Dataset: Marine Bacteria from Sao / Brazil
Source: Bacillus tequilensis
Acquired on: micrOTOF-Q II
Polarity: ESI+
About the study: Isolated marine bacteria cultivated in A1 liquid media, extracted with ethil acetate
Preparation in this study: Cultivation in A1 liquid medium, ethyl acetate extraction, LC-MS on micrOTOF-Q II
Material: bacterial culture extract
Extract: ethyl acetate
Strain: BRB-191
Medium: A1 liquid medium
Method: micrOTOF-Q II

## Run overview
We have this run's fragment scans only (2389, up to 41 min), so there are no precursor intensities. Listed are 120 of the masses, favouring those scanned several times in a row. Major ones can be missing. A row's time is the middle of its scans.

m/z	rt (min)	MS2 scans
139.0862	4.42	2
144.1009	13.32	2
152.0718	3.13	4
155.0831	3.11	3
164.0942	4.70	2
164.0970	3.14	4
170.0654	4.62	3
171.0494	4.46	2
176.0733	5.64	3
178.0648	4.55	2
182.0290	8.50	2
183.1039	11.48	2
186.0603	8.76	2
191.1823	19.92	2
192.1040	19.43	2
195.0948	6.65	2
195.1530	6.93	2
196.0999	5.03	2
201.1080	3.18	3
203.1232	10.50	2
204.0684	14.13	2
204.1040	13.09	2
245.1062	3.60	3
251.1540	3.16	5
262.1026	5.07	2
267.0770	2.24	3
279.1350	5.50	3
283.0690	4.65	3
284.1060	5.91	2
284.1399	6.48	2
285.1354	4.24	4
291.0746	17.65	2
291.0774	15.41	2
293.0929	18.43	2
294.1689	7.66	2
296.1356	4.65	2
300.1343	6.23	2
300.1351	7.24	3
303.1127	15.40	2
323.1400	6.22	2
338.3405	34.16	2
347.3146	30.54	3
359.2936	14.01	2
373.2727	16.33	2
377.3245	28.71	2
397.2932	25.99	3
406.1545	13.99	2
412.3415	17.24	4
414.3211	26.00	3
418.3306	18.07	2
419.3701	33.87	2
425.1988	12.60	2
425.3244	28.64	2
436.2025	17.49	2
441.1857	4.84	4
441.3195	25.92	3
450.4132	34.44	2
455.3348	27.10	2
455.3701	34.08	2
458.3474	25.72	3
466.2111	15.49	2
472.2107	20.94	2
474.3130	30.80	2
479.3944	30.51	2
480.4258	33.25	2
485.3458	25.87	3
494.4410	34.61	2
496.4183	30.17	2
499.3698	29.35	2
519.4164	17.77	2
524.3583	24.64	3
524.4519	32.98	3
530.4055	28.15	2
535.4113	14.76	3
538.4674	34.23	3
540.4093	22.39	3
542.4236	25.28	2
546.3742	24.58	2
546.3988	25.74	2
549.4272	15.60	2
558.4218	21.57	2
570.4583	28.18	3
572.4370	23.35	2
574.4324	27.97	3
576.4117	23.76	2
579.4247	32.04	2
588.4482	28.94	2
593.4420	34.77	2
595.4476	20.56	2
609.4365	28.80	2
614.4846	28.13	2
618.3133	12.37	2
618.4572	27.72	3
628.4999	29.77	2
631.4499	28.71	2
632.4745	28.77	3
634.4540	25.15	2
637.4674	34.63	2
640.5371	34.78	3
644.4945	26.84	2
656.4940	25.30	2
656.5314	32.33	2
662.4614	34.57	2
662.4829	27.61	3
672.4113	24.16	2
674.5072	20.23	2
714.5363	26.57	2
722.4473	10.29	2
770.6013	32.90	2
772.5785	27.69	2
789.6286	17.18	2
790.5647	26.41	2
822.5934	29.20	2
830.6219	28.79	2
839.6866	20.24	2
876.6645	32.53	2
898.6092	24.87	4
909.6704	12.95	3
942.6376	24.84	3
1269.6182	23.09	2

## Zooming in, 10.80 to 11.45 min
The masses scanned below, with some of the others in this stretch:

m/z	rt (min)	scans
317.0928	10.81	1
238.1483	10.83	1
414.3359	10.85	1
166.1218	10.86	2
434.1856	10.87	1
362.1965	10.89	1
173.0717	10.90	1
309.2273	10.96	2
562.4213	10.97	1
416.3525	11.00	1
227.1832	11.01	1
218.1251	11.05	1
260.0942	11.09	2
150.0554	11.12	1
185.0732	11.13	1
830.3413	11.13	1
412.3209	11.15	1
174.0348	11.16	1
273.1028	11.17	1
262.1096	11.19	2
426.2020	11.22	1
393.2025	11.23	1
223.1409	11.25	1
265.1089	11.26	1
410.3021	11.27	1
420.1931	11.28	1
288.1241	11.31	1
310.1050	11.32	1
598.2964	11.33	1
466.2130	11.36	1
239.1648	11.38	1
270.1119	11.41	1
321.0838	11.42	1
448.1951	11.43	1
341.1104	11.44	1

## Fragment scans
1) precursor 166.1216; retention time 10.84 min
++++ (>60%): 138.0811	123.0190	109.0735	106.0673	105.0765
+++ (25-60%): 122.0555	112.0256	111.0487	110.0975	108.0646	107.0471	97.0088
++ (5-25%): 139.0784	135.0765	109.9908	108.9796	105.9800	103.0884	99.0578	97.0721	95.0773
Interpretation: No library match. No formula scored well. Mass differences fit C3H9N to 107.0471. Low-mass fragments fit 110.0975 C7H12N+.

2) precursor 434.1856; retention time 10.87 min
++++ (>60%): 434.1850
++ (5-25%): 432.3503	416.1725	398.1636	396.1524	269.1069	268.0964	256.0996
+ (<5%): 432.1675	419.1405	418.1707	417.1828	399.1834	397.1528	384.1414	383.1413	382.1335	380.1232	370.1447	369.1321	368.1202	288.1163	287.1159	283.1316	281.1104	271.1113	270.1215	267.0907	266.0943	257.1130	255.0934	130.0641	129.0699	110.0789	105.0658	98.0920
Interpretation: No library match. No formula scored well. Mass differences fit H2O to 416.1725, 2 H2O to 398.1636.

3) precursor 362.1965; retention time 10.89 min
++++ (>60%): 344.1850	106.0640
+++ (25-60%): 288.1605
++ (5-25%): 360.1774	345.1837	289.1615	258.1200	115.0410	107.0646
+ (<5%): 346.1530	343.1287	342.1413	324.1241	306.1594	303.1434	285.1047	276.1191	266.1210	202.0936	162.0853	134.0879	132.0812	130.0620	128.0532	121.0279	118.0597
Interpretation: Ion formula probably C20H28NO5+. (p = 0.61).
Peaks:
  344.1850 C20H26NO4+
  288.1605 C17H22NO3+
  106.0640 C7H8N+

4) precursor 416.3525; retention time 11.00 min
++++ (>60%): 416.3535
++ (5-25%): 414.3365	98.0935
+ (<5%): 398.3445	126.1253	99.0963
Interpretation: Ion formula probably C27H46NO2+. This scan alone may not settle the call.

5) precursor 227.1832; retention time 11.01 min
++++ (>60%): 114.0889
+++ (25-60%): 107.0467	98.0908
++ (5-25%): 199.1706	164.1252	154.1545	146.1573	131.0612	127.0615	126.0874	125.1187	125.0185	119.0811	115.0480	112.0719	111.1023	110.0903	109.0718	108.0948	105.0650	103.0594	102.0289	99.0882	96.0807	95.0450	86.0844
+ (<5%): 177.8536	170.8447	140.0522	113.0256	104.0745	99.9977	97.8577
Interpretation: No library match. No formula scored well.

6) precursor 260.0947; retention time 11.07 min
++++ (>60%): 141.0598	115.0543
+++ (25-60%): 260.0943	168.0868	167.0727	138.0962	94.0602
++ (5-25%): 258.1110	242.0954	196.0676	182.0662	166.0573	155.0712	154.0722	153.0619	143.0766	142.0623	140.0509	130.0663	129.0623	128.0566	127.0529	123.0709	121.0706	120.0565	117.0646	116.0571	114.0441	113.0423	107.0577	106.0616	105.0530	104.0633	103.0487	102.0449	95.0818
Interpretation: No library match. No formula scored well. Low-mass fragments fit 115.0543 C9H7+, 105.0530 C4H9O3+.

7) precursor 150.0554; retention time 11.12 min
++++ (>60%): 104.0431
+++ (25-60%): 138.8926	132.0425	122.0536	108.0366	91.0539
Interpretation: C8H8NO2+; most likely C8H7NO2 as [M+H]+. No structure assigned. Some main peaks are unassigned, so the spectrum may be mixed.

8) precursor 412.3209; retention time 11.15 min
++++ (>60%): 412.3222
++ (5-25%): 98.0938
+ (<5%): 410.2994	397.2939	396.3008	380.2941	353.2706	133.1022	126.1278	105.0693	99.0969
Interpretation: The ion is C27H42NO2+.

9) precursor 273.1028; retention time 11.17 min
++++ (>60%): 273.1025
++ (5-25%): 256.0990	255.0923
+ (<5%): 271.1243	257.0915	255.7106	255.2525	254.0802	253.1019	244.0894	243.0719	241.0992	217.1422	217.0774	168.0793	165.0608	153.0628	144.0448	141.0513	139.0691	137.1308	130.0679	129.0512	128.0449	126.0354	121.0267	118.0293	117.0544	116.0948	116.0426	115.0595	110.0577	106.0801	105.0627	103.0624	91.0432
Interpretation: Ion formula probably C18H13N2O+. (p = 0.58).
Peaks:
  273.1025 C18H13N2O+ (precursor)
  255.0923 C18H11N2+
  168.0793 C12H10N+
  144.0448 C9H6NO+
  118.0293 C7H4NO+

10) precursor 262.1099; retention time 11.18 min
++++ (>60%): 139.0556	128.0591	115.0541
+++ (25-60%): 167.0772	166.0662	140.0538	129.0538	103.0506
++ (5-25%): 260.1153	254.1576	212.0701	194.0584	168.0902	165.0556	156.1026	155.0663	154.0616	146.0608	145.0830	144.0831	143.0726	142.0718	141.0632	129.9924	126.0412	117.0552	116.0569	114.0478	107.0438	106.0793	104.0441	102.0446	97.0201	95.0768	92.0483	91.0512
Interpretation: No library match. No formula scored well. Low-mass fragments fit 156.1026 C8H14NO2+, 115.0541 C9H7+.

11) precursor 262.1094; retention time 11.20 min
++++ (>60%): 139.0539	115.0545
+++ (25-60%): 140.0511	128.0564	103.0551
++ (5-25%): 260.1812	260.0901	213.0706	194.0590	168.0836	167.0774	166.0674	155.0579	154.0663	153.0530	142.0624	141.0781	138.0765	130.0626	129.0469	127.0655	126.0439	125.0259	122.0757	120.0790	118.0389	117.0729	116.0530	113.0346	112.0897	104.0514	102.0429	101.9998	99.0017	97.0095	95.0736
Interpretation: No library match. Formula candidates: C11H20NO4S+, score 0.14.

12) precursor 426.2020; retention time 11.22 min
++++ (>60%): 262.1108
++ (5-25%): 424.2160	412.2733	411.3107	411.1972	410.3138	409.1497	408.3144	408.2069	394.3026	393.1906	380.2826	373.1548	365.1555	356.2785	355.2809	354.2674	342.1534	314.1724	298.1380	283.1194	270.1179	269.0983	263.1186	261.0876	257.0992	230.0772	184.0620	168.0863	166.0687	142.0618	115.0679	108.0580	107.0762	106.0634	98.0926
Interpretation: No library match. Formula candidates: C23H28N3O5+, score 0.17.

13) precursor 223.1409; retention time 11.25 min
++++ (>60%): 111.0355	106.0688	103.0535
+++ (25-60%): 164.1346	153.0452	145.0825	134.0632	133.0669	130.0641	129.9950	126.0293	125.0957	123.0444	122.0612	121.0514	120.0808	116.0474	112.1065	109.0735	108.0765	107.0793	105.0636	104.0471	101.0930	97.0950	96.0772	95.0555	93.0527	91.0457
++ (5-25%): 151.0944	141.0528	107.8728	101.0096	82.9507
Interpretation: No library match. No formula scored well. Low-mass fragments fit 107.0793 C3H11N2O2+, 105.0636 C3H9N2O2+.

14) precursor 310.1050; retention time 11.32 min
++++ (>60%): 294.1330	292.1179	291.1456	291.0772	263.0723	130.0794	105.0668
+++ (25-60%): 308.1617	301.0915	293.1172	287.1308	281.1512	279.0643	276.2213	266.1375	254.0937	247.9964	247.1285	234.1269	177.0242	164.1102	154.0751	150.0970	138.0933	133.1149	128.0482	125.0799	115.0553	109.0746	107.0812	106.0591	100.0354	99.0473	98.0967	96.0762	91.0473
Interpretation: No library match. No formula scored well. Low-mass fragments fit 98.0967 C6H12N+.

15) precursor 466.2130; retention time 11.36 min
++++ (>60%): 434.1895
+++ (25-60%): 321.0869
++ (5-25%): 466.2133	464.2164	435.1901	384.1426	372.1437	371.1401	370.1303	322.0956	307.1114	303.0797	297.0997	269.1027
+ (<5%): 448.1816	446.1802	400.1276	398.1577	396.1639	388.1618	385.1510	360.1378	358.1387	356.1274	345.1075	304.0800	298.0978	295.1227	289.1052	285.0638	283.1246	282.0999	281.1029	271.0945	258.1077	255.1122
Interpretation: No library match. Formula candidates: C27H33NO4P+, score 0.71. Top candidate: [M+H]+ of C27H32NO4P. Under C27H33NO4P+: fragments: 434.1895 C26H29NO3P+, 371.1401 C21H24O4P+, 360.1378 C19H23NO4P+.

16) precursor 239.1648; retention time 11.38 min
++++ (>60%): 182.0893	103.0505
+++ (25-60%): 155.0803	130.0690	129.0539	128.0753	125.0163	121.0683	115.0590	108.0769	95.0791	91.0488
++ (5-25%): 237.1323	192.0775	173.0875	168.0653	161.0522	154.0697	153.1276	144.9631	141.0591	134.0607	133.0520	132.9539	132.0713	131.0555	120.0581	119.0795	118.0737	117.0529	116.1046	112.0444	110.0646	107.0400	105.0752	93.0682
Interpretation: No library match. No formula scored well. Low-mass fragments fit 117.0529 C5H9O3+.

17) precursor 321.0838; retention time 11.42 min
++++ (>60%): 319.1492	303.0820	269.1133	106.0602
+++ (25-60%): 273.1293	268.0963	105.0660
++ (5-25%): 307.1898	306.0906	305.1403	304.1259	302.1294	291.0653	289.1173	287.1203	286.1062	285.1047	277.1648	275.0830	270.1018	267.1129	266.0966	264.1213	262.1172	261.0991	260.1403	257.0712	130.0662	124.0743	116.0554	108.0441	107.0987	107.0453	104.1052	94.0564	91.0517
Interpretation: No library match. No formula scored well. Mass differences fit HCl to 285.1047. Low-mass fragments fit 104.1052 C5H14NO+.

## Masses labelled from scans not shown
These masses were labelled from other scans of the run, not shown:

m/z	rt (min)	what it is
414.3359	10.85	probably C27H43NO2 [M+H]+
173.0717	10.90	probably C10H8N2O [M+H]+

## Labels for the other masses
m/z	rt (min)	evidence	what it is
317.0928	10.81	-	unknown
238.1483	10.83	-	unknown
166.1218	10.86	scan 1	unknown
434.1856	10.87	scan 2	unknown
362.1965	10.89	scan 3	tentatively C20H28NO5+
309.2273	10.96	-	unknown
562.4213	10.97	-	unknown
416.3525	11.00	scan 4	tentatively C27H46NO2+
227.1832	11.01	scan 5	unknown
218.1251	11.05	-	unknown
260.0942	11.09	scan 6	unknown
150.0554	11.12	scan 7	probably C8H7NO2 [M+H]+ (the spectrum may be mixed)
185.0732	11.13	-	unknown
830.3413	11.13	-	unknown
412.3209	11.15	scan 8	probably C27H42NO2+
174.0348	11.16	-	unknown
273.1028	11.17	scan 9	tentatively C18H13N2O+
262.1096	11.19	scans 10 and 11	unknown
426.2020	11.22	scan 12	unknown
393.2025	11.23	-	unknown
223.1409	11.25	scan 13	unknown
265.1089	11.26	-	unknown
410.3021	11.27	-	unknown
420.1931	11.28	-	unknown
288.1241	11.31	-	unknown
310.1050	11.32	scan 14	unknown
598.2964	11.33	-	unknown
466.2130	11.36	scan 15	unknown
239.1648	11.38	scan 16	unknown
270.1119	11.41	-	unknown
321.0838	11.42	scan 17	unknown
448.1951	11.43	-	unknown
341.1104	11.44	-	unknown